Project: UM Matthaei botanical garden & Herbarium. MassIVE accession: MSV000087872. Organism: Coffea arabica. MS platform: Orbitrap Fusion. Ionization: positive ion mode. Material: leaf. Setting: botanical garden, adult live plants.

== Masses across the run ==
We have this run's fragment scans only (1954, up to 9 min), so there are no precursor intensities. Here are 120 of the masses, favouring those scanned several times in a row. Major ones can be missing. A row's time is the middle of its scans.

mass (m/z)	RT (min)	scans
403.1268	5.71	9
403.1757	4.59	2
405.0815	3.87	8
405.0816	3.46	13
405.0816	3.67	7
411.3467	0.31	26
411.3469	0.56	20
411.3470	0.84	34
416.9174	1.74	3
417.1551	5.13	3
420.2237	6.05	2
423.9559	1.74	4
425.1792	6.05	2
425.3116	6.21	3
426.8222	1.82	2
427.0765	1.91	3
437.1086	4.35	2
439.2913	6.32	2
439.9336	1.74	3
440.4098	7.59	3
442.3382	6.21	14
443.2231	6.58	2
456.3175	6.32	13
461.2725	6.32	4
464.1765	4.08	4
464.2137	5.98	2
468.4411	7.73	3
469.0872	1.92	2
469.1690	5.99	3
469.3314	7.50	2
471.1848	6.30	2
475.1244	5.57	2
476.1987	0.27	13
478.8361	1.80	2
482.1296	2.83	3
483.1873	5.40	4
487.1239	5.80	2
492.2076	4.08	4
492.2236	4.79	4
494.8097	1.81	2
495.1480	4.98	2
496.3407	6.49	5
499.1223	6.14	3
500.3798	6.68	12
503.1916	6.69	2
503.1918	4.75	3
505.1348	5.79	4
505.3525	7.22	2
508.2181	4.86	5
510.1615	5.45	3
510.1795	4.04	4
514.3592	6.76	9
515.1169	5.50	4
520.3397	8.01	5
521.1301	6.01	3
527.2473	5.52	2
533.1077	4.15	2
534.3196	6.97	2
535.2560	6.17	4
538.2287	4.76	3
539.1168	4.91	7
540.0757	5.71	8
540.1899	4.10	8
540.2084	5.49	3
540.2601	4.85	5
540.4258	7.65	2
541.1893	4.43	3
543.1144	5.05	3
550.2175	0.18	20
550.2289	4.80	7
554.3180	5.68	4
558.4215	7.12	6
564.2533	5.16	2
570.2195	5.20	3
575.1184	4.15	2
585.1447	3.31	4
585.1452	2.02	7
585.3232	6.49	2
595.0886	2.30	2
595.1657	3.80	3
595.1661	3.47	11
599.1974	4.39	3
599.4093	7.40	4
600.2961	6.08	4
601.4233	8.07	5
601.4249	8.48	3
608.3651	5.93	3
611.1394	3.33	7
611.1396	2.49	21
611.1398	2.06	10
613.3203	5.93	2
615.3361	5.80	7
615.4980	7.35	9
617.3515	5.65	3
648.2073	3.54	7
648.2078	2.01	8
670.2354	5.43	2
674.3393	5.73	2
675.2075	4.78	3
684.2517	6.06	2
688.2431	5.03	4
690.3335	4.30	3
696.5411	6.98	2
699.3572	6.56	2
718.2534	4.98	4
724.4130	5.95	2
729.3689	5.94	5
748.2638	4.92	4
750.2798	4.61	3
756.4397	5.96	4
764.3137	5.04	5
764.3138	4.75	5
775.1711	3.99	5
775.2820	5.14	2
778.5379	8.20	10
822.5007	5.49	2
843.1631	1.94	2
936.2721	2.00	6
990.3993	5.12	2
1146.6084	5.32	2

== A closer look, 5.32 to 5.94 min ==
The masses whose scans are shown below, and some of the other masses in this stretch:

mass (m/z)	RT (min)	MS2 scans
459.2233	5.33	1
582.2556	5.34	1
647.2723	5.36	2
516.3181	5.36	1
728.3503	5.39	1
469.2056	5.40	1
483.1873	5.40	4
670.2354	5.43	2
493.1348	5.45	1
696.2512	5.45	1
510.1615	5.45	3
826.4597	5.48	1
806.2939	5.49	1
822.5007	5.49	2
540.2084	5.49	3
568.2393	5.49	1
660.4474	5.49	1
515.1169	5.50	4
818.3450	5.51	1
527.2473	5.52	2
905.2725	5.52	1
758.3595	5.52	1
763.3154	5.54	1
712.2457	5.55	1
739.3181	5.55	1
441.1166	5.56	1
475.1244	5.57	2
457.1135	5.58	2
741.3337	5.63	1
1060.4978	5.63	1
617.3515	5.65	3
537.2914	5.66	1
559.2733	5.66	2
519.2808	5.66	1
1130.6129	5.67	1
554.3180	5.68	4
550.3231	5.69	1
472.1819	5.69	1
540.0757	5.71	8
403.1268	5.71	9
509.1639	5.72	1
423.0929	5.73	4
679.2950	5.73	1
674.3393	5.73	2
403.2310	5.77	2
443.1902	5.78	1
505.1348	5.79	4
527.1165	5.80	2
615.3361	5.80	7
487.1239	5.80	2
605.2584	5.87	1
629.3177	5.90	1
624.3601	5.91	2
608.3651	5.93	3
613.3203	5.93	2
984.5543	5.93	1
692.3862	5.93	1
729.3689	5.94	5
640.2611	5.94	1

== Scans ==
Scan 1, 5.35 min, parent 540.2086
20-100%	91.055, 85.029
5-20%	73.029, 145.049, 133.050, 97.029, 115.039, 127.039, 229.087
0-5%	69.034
Ion C25H34NO12+, likely [M+NH4]+ of C25H30O12; structure open. Estimated probability 0.98.
Annotated peaks: 229.087 C14H13O3+; 145.049 C6H9O4+; 133.050 C5H9O4+; 127.039 C6H7O3+; 115.039 C5H7O3+; 97.029 C5H5O2+; 91.055 C7H7+; 85.029 C4H5O2+; 73.029 C3H5O2+; 69.034 C4H5O+

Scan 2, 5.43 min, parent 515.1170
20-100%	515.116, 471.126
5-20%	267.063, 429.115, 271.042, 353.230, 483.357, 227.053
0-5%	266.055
Ion C23H24NaO12+, likely [M+Na]+ of C23H24O12; structure open. Estimated probability 0.94.
Annotated peaks: 515.116 precursor; 471.126 C22H24NaO10+ (CO2 lost); 429.115 C20H22NaO9+ (C3H2O3 lost); 271.042 C9H12NaO8+; 267.063 C14H12NaO4+; 227.053 C8H12NaO6+
Candidates for C23H24O12 [M+Na]+, with the chance of each: O=C(O)CC(=O)OCC1OC(Oc2c(O)cc(O)cc2C=Cc2ccc(O)cc2)C(O)C(O)C1O (in silico), p=15%; COc1cc(C=Cc2ccc(OC3OC(COC(=O)CC(=O)O)C(O)C(O)C3O)cc2)oc(=O)c1, p=9%; none of these, p=76%

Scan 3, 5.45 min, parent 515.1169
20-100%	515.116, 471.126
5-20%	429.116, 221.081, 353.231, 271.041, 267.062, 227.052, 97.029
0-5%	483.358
Ion C23H24NaO12+, likely [M+Na]+ of C23H24O12; structure open. Estimated probability 0.93.
Annotated peaks: 515.116 precursor; 471.126 C22H24NaO10+ (CO2 lost); 429.116 C20H22NaO9+ (C3H2O3 lost); 267.062 C14H12NaO4+; 227.052 C8H12NaO6+; 221.081 C12H13O4+; 97.029 C5H5O2+
Candidates for C23H24O12 [M+Na]+, with the chance of each: O=C(O)CC(=O)OCC1OC(Oc2c(O)cc(O)cc2C=Cc2ccc(O)cc2)C(O)C(O)C1O (in silico), p=15%; COc1cc(C=Cc2ccc(OC3OC(COC(=O)CC(=O)O)C(O)C(O)C3O)cc2)oc(=O)c1, p=9%; none of these, p=76%

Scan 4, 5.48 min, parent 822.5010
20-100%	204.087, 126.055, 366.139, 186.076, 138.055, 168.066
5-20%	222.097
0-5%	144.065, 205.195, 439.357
Tentatively CC(=O)NC1C(OC2CCC3(C)C(CCC4(C)C3CC=C3C5CC(C)(C)CCC5(C(=O)O)CCC34C)C2(C)C)OC(COC2OC(CO)C(O)C(O)C2O)C(O)C1O or a related isomer (C44H71NO13, [M+H]+). Estimated probability 0.52.
Annotated peaks: 366.139 C14H24NO10+; 222.097 C8H16NO6+; 205.195 C15H25+; 204.087 C8H14NO5+; 186.076 C8H12NO4+; 168.066 C8H10NO3+; 144.065 C6H10NO3+; 138.055 C7H8NO2+; 126.055 C6H8NO2+
Candidates for C44H71NO13 [M+H]+, with the chance of each: CC(=O)NC1C(OC2CCC3(C)C(CCC4(C)C3CC=C3C5CC(C)(C)CCC5(C(=O)O)CCC34C)C2(C)C)OC(COC2OC(CO)C(O)C(O)C2O)C(O)C1O, p=18%; CC(=O)NC1C(OC2C(O)C(CO)OC(OC3CCC4(C)C(CCC5(C)C4CC=C4C6CC(C)(C)CCC6(C(=O)O)CCC45C)C3(C)C)C2O)OC(CO)C(O)C1O (in silico), p=5%; lotoidoside E, CC(=O)NC1C(OC2CCC3(C)C(CCC4(C)C3CC=C3C5CC(C)(C)CCC5(C(=O)O)CCC34C)C2(C)C)OC(CO)C(O)C1OC1OC(CO)C(O)C(O)C1O, p=4%; none of these, p=73%

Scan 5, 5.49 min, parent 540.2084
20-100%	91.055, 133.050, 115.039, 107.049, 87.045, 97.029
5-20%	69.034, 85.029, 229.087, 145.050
Ion C25H34NO12+, likely [M+NH4]+ of C25H30O12; structure open. Estimated probability 0.99. Likely class: Benzene and substituted derivatives.
Annotated peaks: 229.087 C14H13O3+; 145.050 C6H9O4+; 133.050 C5H9O4+; 115.039 C5H7O3+; 107.049 C7H7O+; 97.029 C5H5O2+; 91.055 C7H7+; 87.045 C4H7O2+; 85.029 C4H5O2+; 69.034 C4H5O+

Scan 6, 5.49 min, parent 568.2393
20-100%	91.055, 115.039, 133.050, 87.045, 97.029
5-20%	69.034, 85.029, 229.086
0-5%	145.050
Ion C27H38NO12+, likely [M+NH4]+ of C27H34O12; structure open. Estimated probability 0.99.
Annotated peaks: 229.086 C14H13O3+; 133.050 C5H9O4+; 115.039 C5H7O3+; 97.029 C5H5O2+; 91.055 C7H7+; 87.045 C4H7O2+; 85.029 C4H5O2+; 69.034 C4H5O+

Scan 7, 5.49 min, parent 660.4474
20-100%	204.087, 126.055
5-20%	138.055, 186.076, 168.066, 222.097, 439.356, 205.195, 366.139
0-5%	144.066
Ion C38H62NO8+, likely [M+H]+ of C38H61NO8; structure open. Estimated probability 0.90.
Annotated peaks: 439.356 C30H47O2+; 222.097 C8H16NO6+; 205.195 C15H25+; 204.087 C8H14NO5+; 186.076 C8H12NO4+; 168.066 C8H10NO3+; 138.055 C7H8NO2+; 126.055 C6H8NO2+
Candidates for C38H61NO8 [M+H]+, with the chance of each: Aridanin, CC(=O)NC1C(OC2CCC3(C)C(CCC4(C)C3CC=C3C5CC(C)(C)CCC5(C(=O)O)CCC34C)C2(C)C)OC(CO)C(O)C1O, p=18%; CC(=O)NC1C(OC2CCC3(C)C(CCC4(C)C3CC=C3C5C(C)C(C)CCC5(C(=O)O)CCC34C)C2(C)C)OC(CO)C(O)C1O, p=15%; none of these, p=67%

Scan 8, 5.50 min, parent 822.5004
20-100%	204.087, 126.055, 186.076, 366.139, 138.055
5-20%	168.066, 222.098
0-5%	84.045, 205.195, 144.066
Tentatively CC(=O)NC1C(OC2CCC3(C)C(CCC4(C)C3CC=C3C5CC(C)(C)CCC5(C(=O)O)CCC34C)C2(C)C)OC(COC2OC(CO)C(O)C(O)C2O)C(O)C1O or a related isomer (C44H71NO13, [M+H]+). Estimated probability 0.52.
Annotated peaks: 366.139 C14H24NO10+; 222.098 C8H16NO6+; 204.087 C8H14NO5+; 186.076 C8H12NO4+; 168.066 C8H10NO3+; 138.055 C7H8NO2+; 126.055 C6H8NO2+; 84.045 C4H6NO+
Candidates for C44H71NO13 [M+H]+, with the chance of each: CC(=O)NC1C(OC2CCC3(C)C(CCC4(C)C3CC=C3C5CC(C)(C)CCC5(C(=O)O)CCC34C)C2(C)C)OC(COC2OC(CO)C(O)C(O)C2O)C(O)C1O, p=18%; CC(=O)NC1C(OC2C(O)C(CO)OC(OC3CCC4(C)C(CCC5(C)C4CC=C4C6CC(C)(C)CCC6(C(=O)O)CCC45C)C3(C)C)C2O)OC(CO)C(O)C1O (in silico), p=5%; lotoidoside E, CC(=O)NC1C(OC2CCC3(C)C(CCC4(C)C3CC=C3C5CC(C)(C)CCC5(C(=O)O)CCC34C)C2(C)C)OC(CO)C(O)C1OC1OC(CO)C(O)C(O)C1O, p=4%; none of these, p=73%

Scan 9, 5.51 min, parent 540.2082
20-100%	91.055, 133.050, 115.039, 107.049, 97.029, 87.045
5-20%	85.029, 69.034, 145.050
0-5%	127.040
Ion C25H34NO12+, likely [M+NH4]+ of C25H30O12; structure open. Estimated probability 0.99. Likely class: Benzene and substituted derivatives.
Annotated peaks: 145.050 C6H9O4+; 133.050 C5H9O4+; 127.040 C6H7O3+; 115.039 C5H7O3+; 107.049 C7H7O+; 97.029 C5H5O2+; 91.055 C7H7+; 87.045 C4H7O2+; 85.029 C4H5O2+; 69.034 C4H5O+

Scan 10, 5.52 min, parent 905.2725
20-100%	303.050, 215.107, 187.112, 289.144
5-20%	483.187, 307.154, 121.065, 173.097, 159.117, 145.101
Best ion formula, uncertain: C42H49O22+. Estimated probability 0.59. Likely class: Flavonoids.
Annotated peaks: 483.187 C23H31O11+; 307.154 C17H23O5+; 303.050 C15H11O7+; 289.144 C17H21O4+; 215.107 C14H15O2+; 187.112 C13H15O+; 173.097 C12H13O+; 159.117 C12H15+; 145.101 C11H13+; 121.065 C8H9O+

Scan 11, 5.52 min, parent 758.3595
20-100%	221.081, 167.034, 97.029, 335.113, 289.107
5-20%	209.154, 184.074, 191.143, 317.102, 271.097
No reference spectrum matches. Formula candidates: C36H56NO16+ 0.75. Top candidate: [M+NH4]+ of C36H52O16. Under C36H56NO16+: fragments: 335.113 C17H19O7+, 317.102 C17H17O6+, 289.107 C16H17O5+, 271.097 C16H15O4+, 221.081 C12H13O4+, 209.154 C13H21O2+, 191.143 C13H19O+, 167.034 C8H7O4+, 97.029 C5H5O2+.

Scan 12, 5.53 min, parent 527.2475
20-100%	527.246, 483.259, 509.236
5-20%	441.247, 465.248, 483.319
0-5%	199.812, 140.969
Ion C24H40NaO11+, likely [M+Na]+ of C24H40O11; structure open. Estimated probability 0.71.
Annotated peaks: 527.246 precursor; 509.236 C24H38NaO10+ (H2O lost); 483.259 C23H40NaO9+ (CO2 lost); 465.248 C23H38NaO8+ (CH2O3 lost); 441.247 C21H38NaO8+ (C3H2O3 lost)

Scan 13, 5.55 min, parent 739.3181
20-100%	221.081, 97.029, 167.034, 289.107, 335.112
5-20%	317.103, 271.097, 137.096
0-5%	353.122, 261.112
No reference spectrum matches. Formula candidates: C36H51O16+ 0.88. Top candidate: [M+H]+ of C36H50O16. Under C36H51O16+: fragments: 353.122 C17H21O8+, 335.112 C17H19O7+, 317.103 C17H17O6+, 289.107 C16H17O5+, 271.097 C16H15O4+, 261.112 C15H17O4+, 221.081 C12H13O4+, 167.034 C8H7O4+, 137.096 C9H13O+, 97.029 C5H5O2+.

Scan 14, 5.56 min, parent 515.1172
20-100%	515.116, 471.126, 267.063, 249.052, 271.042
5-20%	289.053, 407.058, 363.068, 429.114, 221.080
Ion C23H24NaO12+, likely [M+Na]+ of C23H24O12; structure open. Estimated probability 0.98.
Annotated peaks: 515.116 precursor; 471.126 C22H24NaO10+ (CO2 lost); 429.114 C20H22NaO9+ (C3H2O3 lost); 407.058 C16H16NaO11+ (C7H8O lost); 363.068 C15H16NaO9+ (C8H8O3 lost); 289.053 C9H14NaO9+; 271.042 C9H12NaO8+; 267.063 C14H12NaO4+; 249.052 C14H10NaO3+; 221.080 C12H13O4+
Candidates for C23H24O12 [M+Na]+, with the chance of each: O=C(O)CC(=O)OCC1OC(Oc2cccc(O)c2C(=O)OCc2ccccc2)C(O)C(O)C1O (in silico), p=16%; none of these, p=84%

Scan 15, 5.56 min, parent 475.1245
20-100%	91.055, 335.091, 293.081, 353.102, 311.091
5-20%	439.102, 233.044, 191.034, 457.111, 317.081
Best ion formula, uncertain: C23H23O11+. Estimated probability 0.83.
Annotated peaks: 457.111 C23H21O10+ (H2O lost); 439.102 C23H19O9+ (2 H2O lost); 353.102 C20H17O6+ (C3H6O5 lost); 335.091 C20H15O5+ (C3H8O6 lost); 317.081 C20H13O4+; 311.091 C18H15O5+ (C5H8O6 lost); 293.081 C18H13O4+ (C5H10O7 lost); 233.044 C12H9O5+; 191.034 C10H7O4+; 91.055 C7H7+

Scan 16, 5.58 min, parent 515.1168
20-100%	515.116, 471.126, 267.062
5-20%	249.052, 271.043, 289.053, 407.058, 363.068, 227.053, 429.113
Ion C23H24NaO12+, likely [M+Na]+ of C23H24O12; structure open. Estimated probability 0.99.
Annotated peaks: 515.116 precursor; 471.126 C22H24NaO10+ (CO2 lost); 407.058 C16H16NaO11+ (C7H8O lost); 363.068 C15H16NaO9+ (C8H8O3 lost); 289.053 C9H14NaO9+; 271.043 C9H12NaO8+; 267.062 C14H12NaO4+; 249.052 C14H10NaO3+; 227.053 C8H12NaO6+
Candidates for C23H24O12 [M+Na]+, with the chance of each: O=C(O)CC(=O)OCC1OC(Oc2cccc(O)c2C(=O)OCc2ccccc2)C(O)C(O)C1O (in silico), p=16%; none of these, p=84%

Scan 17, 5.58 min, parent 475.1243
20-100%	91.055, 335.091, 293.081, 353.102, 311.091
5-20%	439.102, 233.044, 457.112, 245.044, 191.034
Best ion formula, uncertain: C23H23O11+. Estimated probability 0.83.
Annotated peaks: 457.112 C23H21O10+ (H2O lost); 439.102 C23H19O9+ (2 H2O lost); 353.102 C20H17O6+ (C3H6O5 lost); 335.091 C20H15O5+ (C3H8O6 lost); 311.091 C18H15O5+ (C5H8O6 lost); 293.081 C18H13O4+ (C5H10O7 lost); 245.044 C13H9O5+; 233.044 C12H9O5+; 191.034 C10H7O4+; 91.055 C7H7+

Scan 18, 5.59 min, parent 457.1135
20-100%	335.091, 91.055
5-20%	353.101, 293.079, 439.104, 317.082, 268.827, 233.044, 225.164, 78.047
Best ion formula, uncertain: C23H21O10+. Estimated probability 0.51.
Annotated peaks: 439.104 C23H19O9+ (H2O lost); 353.101 C20H17O6+ (C3H4O4 lost); 335.091 C20H15O5+ (C3H6O5 lost); 317.082 C20H13O4+ (C3H8O6 lost); 233.044 C12H9O5+; 91.055 C7H7+

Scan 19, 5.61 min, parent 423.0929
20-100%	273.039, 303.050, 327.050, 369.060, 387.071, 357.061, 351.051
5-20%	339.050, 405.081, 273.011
Neutral formula C19H18O11 ([M+H]+); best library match Mangiferin, SMILES O=c1c2cc(O)c(O)cc2oc2cc(O)c(C3OC(CO)C(O)C(O)C3O)c(O)c12. Class: Benzopyrans.
Annotated peaks: 405.081 C19H17O10+ (H2O lost); 387.071 C19H15O9+ (2 H2O lost); 369.060 C19H13O8+ (3 H2O lost); 357.061 C18H13O8+; 351.051 C19H11O7+; 339.050 C18H11O7+; 327.050 C17H11O7+; 303.050 C15H11O7+ (C4H8O4 lost); 273.039 C14H9O6+ (C5H10O5 lost)

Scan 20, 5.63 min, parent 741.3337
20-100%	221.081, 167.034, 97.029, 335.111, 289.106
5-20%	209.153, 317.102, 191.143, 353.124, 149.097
Best ion formula, uncertain: C36H53O16+. Estimated probability 0.79.
Annotated peaks: 353.124 C17H21O8+; 317.102 C17H17O6+; 289.106 C16H17O5+; 221.081 C12H13O4+; 209.153 C13H21O2+; 191.143 C13H19O+; 167.034 C8H7O4+; 149.097 C10H13O+; 97.029 C5H5O2+

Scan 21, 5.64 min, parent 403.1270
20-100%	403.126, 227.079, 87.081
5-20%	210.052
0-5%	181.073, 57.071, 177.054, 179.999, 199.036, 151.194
Likely COc1cc(C=CC(=O)NC(Cc2c[nH]c3ccccc23)C(=O)O)ccc1O or a close isomer (C21H20N2O5, [M+Na]+). Estimated probability 0.75. Likely class: Carboxylic acids and derivatives.
Annotated peaks: 403.126 precursor; 227.079 C11H12N2NaO2+ (C10H8O3 lost); 210.052 C11H9NNaO2+ (C10H11NO3 lost); 181.073 C10H10N2Na+; 177.054 C10H9O3+; 87.081 C5H11O+; 57.071 C4H9+
Candidates for C21H20N2O5 [M+Na]+, with the chance of each: COc1cc(C=CC(=O)NC(Cc2c[nH]c3ccccc23)C(=O)O)ccc1O, p=21%; COc1ccc(C=CC(=O)NC(Cc2c[nH]c3ccccc23)C(=O)O)cc1O (in silico), p=4%; none of these, p=75%

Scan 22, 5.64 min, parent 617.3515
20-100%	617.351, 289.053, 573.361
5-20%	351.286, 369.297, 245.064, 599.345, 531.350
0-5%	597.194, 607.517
Ion C29H54NaO12+, likely [M+Na]+ of C29H54O12; structure open. Estimated probability 0.88.
Annotated peaks: 617.351 precursor; 573.361 C28H54NaO10+ (CO2 lost); 531.350 C26H52NaO9+ (C3H2O3 lost); 369.297 C20H42NaO4+; 351.286 C20H40NaO3+; 289.053 C9H14NaO9+; 245.064 C8H14NaO7+

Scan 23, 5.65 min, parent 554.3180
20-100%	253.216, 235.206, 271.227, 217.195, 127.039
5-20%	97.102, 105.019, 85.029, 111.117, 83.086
Ion C25H48NO12+, likely [M+NH4]+ of C25H44O12; structure open. Estimated probability 0.99.
Annotated peaks: 271.227 C16H31O3+; 253.216 C16H29O2+; 235.206 C16H27O+; 217.195 C16H25+; 127.039 C6H7O3+; 111.117 C8H15+; 105.019 C3H5O4+; 97.102 C7H13+; 85.029 C4H5O2+; 83.086 C6H11+

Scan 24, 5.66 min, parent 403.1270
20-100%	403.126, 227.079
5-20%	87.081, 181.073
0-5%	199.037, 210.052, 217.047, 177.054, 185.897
Likely COc1cc(C=CC(=O)NC(Cc2c[nH]c3ccccc23)C(=O)O)ccc1O or a close isomer (C21H20N2O5, [M+Na]+). Estimated probability 0.76. Likely class: Carboxylic acids and derivatives.
Annotated peaks: 403.126 precursor; 227.079 C11H12N2NaO2+ (C10H8O3 lost); 217.047 C10H10NaO4+ (C11H10N2O lost); 210.052 C11H9NNaO2+ (C10H11NO3 lost); 199.037 C10H8NaO3+; 181.073 C10H10N2Na+; 177.054 C10H9O3+; 87.081 C5H11O+
Candidates for C21H20N2O5 [M+Na]+, with the chance of each: COc1cc(C=CC(=O)NC(Cc2c[nH]c3ccccc23)C(=O)O)ccc1O, p=21%; COc1ccc(C=CC(=O)NC(Cc2c[nH]c3ccccc23)C(=O)O)cc1O (in silico), p=4%; none of these, p=75%

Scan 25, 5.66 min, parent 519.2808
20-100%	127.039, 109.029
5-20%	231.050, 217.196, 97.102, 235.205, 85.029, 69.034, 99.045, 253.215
Elutes with scan 23, and the two masses fit one molecule, C25H44O12, as [M+NH4]+ there and [M+H-H2O]+ here. So this ion is probably C25H43O11+.
Annotated peaks: 235.205 C16H27O+; 231.050 C9H11O7+; 217.196 C16H25+; 127.039 C6H7O3+; 109.029 C6H5O2+; 99.045 C5H7O2+; 97.102 C7H13+; 85.029 C4H5O2+; 69.034 C4H5O+

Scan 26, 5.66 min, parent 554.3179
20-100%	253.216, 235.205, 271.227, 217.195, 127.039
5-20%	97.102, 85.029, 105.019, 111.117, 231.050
Ion C25H48NO12+, likely [M+NH4]+ of C25H44O12; structure open. Estimated probability 0.99.
Annotated peaks: 271.227 C16H31O3+; 253.216 C16H29O2+; 235.205 C16H27O+; 231.050 C9H11O7+; 217.195 C16H25+; 127.039 C6H7O3+; 111.117 C8H15+; 105.019 C3H5O4+; 97.102 C7H13+; 85.029 C4H5O2+

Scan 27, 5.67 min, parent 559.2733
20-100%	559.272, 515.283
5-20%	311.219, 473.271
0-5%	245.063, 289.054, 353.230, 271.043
Elutes with scan 23, and the two masses fit one molecule, C25H44O12, as [M+NH4]+ there and [M+Na]+ here. From this scan alone: Best ion formula, uncertain: C27H43O12+. A better scan would help confirm this.

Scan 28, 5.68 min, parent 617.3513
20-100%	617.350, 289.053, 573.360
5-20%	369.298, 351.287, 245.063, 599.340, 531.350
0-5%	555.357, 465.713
Ion C29H54NaO12+, likely [M+Na]+ of C29H54O12; structure open. Estimated probability 0.88.
Annotated peaks: 617.350 precursor; 599.340 C29H52NaO11+ (H2O lost); 573.360 C28H54NaO10+ (CO2 lost); 531.350 C26H52NaO9+ (C3H2O3 lost); 369.298 C20H42NaO4+; 351.287 C20H40NaO3+; 289.053 C9H14NaO9+; 245.063 C8H14NaO7+

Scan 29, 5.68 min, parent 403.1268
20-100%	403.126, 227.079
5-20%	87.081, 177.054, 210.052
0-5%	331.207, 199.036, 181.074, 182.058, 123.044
Likely COc1cc(C=CC(=O)NC(Cc2c[nH]c3ccccc23)C(=O)O)ccc1O or a close isomer (C21H20N2O5, [M+Na]+). Estimated probability 0.76. Likely class: Carboxylic acids and derivatives.
Annotated peaks: 403.126 precursor; 227.079 C11H12N2NaO2+ (C10H8O3 lost); 210.052 C11H9NNaO2+ (C10H11NO3 lost); 199.036 C10H8NaO3+; 182.058 C10H9NNaO+; 181.074 C10H10N2Na+; 177.054 C10H9O3+; 123.044 C7H7O2+; 87.081 C5H11O+
Candidates for C21H20N2O5 [M+Na]+, with the chance of each: COc1cc(C=CC(=O)NC(Cc2c[nH]c3ccccc23)C(=O)O)ccc1O, p=21%; COc1ccc(C=CC(=O)NC(Cc2c[nH]c3ccccc23)C(=O)O)cc1O (in silico), p=4%; none of these, p=75%

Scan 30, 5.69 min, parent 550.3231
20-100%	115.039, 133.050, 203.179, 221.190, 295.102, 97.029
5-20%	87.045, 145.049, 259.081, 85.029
Ion C26H48NO11+, likely [M+NH4]+ of C26H44O11; structure open. Estimated probability 0.97. Likely class: Prenol lipids.
Annotated peaks: 295.102 C11H19O9+; 259.081 C11H15O7+; 221.190 C15H25O+; 203.179 C15H23+; 145.049 C6H9O4+; 133.050 C5H9O4+; 115.039 C5H7O3+; 97.029 C5H5O2+; 87.045 C4H7O2+; 85.029 C4H5O2+

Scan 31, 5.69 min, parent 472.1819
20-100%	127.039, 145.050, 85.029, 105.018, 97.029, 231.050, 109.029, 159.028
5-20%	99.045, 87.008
Ion C21H30NO11+, likely [M+NH4]+ of C21H26O11; structure open. Estimated probability 0.99.
Annotated peaks: 231.050 C9H11O7+; 159.028 C6H7O5+; 145.050 C6H9O4+; 127.039 C6H7O3+; 109.029 C6H5O2+; 105.018 C3H5O4+; 99.045 C5H7O2+; 97.029 C5H5O2+; 87.008 C3H3O3+; 85.029 C4H5O2+

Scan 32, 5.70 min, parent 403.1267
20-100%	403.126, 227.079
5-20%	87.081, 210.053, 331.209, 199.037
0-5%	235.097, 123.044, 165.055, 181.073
Likely COc1cc(C=CC(=O)NC(Cc2c[nH]c3ccccc23)C(=O)O)ccc1O or a close isomer (C21H20N2O5, [M+Na]+). Estimated probability 0.76. Likely class: Carboxylic acids and derivatives.
Annotated peaks: 403.126 precursor; 235.097 C13H15O4+ (C8H5N2NaO lost); 227.079 C11H12N2NaO2+ (C10H8O3 lost); 210.053 C11H9NNaO2+ (C10H11NO3 lost); 199.037 C10H8NaO3+; 181.073 C10H10N2Na+; 165.055 C9H9O3+; 123.044 C7H7O2+; 87.081 C5H11O+
Candidates for C21H20N2O5 [M+Na]+, with the chance of each: COc1cc(C=CC(=O)NC(Cc2c[nH]c3ccccc23)C(=O)O)ccc1O, p=21%; COc1ccc(C=CC(=O)NC(Cc2c[nH]c3ccccc23)C(=O)O)cc1O (in silico), p=4%; none of these, p=75%

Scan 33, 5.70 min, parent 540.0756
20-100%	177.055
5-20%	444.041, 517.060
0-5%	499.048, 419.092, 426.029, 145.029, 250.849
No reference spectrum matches. Formula candidates: C18H23NO16P+ 0.11.

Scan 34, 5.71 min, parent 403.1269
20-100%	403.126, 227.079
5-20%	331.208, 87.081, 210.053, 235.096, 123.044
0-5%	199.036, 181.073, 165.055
Likely COc1cc(C=CC(=O)NC(Cc2c[nH]c3ccccc23)C(=O)O)ccc1O or a close isomer (C21H20N2O5, [M+Na]+). Estimated probability 0.76. Likely class: Carboxylic acids and derivatives.
Annotated peaks: 403.126 precursor; 235.096 C13H15O4+ (C8H5N2NaO lost); 227.079 C11H12N2NaO2+ (C10H8O3 lost); 210.053 C11H9NNaO2+ (C10H11NO3 lost); 199.036 C10H8NaO3+; 181.073 C10H10N2Na+; 165.055 C9H9O3+; 123.044 C7H7O2+; 87.081 C5H11O+
Candidates for C21H20N2O5 [M+Na]+, with the chance of each: COc1cc(C=CC(=O)NC(Cc2c[nH]c3ccccc23)C(=O)O)ccc1O, p=21%; COc1ccc(C=CC(=O)NC(Cc2c[nH]c3ccccc23)C(=O)O)cc1O (in silico), p=4%; none of these, p=75%

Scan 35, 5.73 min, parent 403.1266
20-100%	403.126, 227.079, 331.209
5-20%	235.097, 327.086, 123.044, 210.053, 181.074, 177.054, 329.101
Likely COc1cc(C=CC(=O)NC(Cc2c[nH]c3ccccc23)C(=O)O)ccc1O or a close isomer (C21H20N2O5, [M+Na]+). Estimated probability 0.73. Likely class: Carboxylic acids and derivatives.
Annotated peaks: 403.126 precursor; 327.086 C19H14NNaO3+•; 235.097 C13H15O4+ (C8H5N2NaO lost); 227.079 C11H12N2NaO2+ (C10H8O3 lost); 210.053 C11H9NNaO2+ (C10H11NO3 lost); 181.074 C10H10N2Na+; 177.054 C10H9O3+; 123.044 C7H7O2+
Candidates for C21H20N2O5 [M+Na]+, with the chance of each: COc1cc(C=CC(=O)NC(Cc2c[nH]c3ccccc23)C(=O)O)ccc1O, p=21%; COc1ccc(C=CC(=O)NC(Cc2c[nH]c3ccccc23)C(=O)O)cc1O (in silico), p=4%; none of these, p=75%

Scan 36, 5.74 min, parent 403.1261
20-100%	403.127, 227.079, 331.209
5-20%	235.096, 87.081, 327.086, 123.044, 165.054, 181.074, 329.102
Likely COc1cc(C=CC(=O)NC(Cc2c[nH]c3ccccc23)C(=O)O)ccc1O or a close isomer (C21H20N2O5, [M+Na]+). Estimated probability 0.74. Likely class: Carboxylic acids and derivatives.
Annotated peaks: 403.127 precursor; 327.086 C19H14NNaO3+•; 235.096 C13H15O4+ (C8H5N2NaO lost); 227.079 C11H12N2NaO2+ (C10H8O3 lost); 181.074 C10H10N2Na+; 165.054 C9H9O3+; 123.044 C7H7O2+; 87.081 C5H11O+
Candidates for C21H20N2O5 [M+Na]+, with the chance of each: COc1cc(C=CC(=O)NC(Cc2c[nH]c3ccccc23)C(=O)O)ccc1O, p=21%; COc1ccc(C=CC(=O)NC(Cc2c[nH]c3ccccc23)C(=O)O)cc1O (in silico), p=4%; none of these, p=75%

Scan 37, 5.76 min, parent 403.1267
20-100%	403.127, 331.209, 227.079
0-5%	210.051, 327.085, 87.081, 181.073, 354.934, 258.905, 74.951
Best ion formula, uncertain: C21H20N2NaO5+.

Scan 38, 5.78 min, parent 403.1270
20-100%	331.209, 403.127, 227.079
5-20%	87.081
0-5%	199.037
Best ion formula, uncertain: C21H20N2NaO5+.

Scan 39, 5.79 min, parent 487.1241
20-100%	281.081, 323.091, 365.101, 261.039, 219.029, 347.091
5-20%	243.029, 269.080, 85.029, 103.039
Best ion formula, uncertain: C24H23O11+. Estimated probability 0.68.
Annotated peaks: 365.101 C21H17O6+ (C3H6O5 lost); 347.091 C21H15O5+ (C3H8O6 lost); 323.091 C19H15O5+ (C5H8O6 lost); 281.081 C17H13O4+; 269.080 C16H13O4+; 261.039 C13H9O6+; 243.029 C13H7O5+; 219.029 C11H7O5+; 103.039 C4H7O3+; 85.029 C4H5O2+

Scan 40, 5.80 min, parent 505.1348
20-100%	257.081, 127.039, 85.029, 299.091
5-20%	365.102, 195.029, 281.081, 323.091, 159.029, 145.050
Ion C24H25O12+, likely [M+H]+ of C24H24O12; structure open. Estimated probability 1.00. Likely class: Flavonoids.
Annotated peaks: 365.102 C21H17O6+ (C3H8O6 lost); 323.091 C19H15O5+ (C5H10O7 lost); 299.091 C17H15O5+; 281.081 C17H13O4+; 257.081 C15H13O4+; 195.029 C9H7O5+; 159.029 C6H7O5+; 145.050 C6H9O4+; 127.039 C6H7O3+; 85.029 C4H5O2+
Candidates for C24H24O12 [M+H]+, with the chance of each: O=C(O)CC(=O)OCC1OC(Oc2cc(O)c3c(c2)OC(c2ccccc2)CC3=O)C(O)C(O)C1O (in silico), p=18%; O=C(O)CC(=O)OCC1OC(Oc2cc(O)cc3c2C(=O)CC(c2ccccc2)O3)C(O)C(O)C1O (in silico), p=3%; none of these, p=79%

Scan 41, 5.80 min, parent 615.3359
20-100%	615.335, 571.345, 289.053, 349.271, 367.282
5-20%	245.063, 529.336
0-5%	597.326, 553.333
Ion C29H52NaO12+, likely [M+Na]+ of C29H52O12; structure open. Estimated probability 0.92.
Annotated peaks: 615.335 precursor; 597.326 C29H50NaO11+ (H2O lost); 571.345 C28H52NaO10+ (CO2 lost); 553.333 C28H50NaO9+ (CH2O3 lost); 529.336 C26H50NaO9+ (C3H2O3 lost); 367.282 C20H40NaO4+; 349.271 C20H38NaO3+; 289.053 C9H14NaO9+; 245.063 C8H14NaO7+

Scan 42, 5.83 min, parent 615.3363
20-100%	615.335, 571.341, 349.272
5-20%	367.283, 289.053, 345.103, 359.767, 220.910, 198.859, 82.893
Ion C29H52NaO12+, likely [M+Na]+ of C29H52O12; structure open. A better scan would help confirm this. Estimated probability 0.81.
Annotated peaks: 615.335 precursor; 349.272 C20H38NaO3+; 345.103 C11H21O12+; 289.053 C9H14NaO9+

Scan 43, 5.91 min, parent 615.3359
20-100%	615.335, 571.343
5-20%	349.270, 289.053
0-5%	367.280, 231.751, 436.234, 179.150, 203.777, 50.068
Best ion formula, uncertain: C29H52NaO12+. A better scan would help confirm this.

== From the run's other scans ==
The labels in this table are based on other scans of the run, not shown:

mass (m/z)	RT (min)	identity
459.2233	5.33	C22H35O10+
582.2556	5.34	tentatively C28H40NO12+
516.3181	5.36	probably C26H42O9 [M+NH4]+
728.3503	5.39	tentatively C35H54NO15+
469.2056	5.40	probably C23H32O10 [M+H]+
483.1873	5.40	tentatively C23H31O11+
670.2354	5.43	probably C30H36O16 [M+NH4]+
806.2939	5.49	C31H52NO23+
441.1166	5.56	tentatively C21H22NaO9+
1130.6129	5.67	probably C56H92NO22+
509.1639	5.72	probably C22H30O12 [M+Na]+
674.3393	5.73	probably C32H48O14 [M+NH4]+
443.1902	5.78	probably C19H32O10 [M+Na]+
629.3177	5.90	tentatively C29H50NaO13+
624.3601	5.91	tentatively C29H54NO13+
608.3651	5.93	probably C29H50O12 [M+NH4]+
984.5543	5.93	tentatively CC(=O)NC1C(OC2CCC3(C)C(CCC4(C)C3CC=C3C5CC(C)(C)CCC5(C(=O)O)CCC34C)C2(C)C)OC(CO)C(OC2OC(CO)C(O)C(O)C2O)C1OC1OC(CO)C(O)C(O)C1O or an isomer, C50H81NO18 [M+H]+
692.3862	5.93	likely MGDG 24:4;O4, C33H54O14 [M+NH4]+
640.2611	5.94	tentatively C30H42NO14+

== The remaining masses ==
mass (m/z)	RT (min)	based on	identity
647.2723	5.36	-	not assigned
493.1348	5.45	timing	probably [M+H]+ of the molecule that gives 515.1169 (C23H24O12)
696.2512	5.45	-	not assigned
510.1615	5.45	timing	probably [M+NH4]+ of the molecule that gives 515.1169 (C23H24O12)
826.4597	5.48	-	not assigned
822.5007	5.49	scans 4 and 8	tentatively CC(=O)NC1C(OC2CCC3(C)C(CCC4(C)C3CC=C3C5CC(C)(C)CCC5(C(=O)O)CCC34C)C2(C)C)OC(COC2OC(CO)C(O)C(O)C2O)C(O)C1O or an isomer, C44H71NO13 [M+H]+
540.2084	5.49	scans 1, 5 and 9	probably C25H30O12 [M+NH4]+
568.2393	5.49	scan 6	probably C27H34O12 [M+NH4]+
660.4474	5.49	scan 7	probably C38H61NO8 [M+H]+
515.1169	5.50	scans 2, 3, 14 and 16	probably C23H24O12 [M+Na]+
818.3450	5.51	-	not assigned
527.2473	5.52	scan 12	probably C24H40O11 [M+Na]+
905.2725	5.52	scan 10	tentatively C42H49O22+
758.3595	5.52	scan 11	not assigned
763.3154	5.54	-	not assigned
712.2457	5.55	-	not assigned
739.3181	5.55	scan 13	not assigned
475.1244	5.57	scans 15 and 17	tentatively C23H23O11+
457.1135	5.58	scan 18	tentatively C23H21O10+
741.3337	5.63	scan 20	tentatively C36H53O16+
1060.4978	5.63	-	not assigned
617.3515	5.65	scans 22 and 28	probably C29H54O12 [M+Na]+
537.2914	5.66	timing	probably [M+H]+ of the molecule that gives 554.3180 (C25H44O12)
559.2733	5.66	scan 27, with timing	tentatively C27H43O12+, though it may just be [M+Na]+ of the molecule that gives 554.3180 (C25H44O12)
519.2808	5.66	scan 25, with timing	probably [M+H-H2O]+ of the molecule that gives 554.3180 (C25H44O12)
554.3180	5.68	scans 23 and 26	probably C25H44O12 [M+NH4]+
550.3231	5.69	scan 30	probably C26H44O11 [M+NH4]+
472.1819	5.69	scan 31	probably C21H26O11 [M+NH4]+
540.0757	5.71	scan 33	not assigned
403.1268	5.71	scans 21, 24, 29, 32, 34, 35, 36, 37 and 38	likely COc1cc(C=CC(=O)NC(Cc2c[nH]c3ccccc23)C(=O)O)ccc1O or an isomer, C21H20N2O5 [M+Na]+
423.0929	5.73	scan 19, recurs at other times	putatively Mangiferin, C19H18O11 [M+H]+ (perhaps background, or a peak's tail)
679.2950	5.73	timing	probably [M+Na]+ of the molecule that gives 674.3393 (C32H48O14)
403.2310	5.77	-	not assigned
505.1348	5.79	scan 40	probably C24H24O12 [M+H]+
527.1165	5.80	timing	probably [M+Na]+ of the molecule that gives 505.1348 (C24H24O12)
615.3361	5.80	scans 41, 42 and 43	probably C29H52O12 [M+Na]+
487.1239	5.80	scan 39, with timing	probably [M+H-H2O]+ of the molecule that gives 505.1348 (C24H24O12)
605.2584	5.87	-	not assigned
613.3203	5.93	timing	probably [M+Na]+ of the molecule that gives 608.3651 (C29H50O12)
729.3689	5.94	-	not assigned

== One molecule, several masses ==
- At 5.50 min, 3 masses probably come from one molecule, C23H24O12: 515.1169 [M+Na]+, 493.1348 [M+H]+ and 510.1615 [M+NH4]+.
- At 5.68 min, 3 masses probably come from one molecule, C25H44O12: 554.3180 [M+NH4]+, 537.2914 [M+H]+ and 519.2808 [M+H-H2O]+.
- At 5.73 min, 2 masses probably come from one molecule, C32H48O14: 674.3393 [M+NH4]+ and 679.2950 [M+Na]+.
- At 5.79 min, 3 masses probably come from one molecule, C24H24O12: 505.1348 [M+H]+, 527.1165 [M+Na]+ and 487.1239 [M+H-H2O]+.
- At 5.93 min, 2 masses probably come from one molecule, C29H50O12: 608.3651 [M+NH4]+ and 613.3203 [M+Na]+.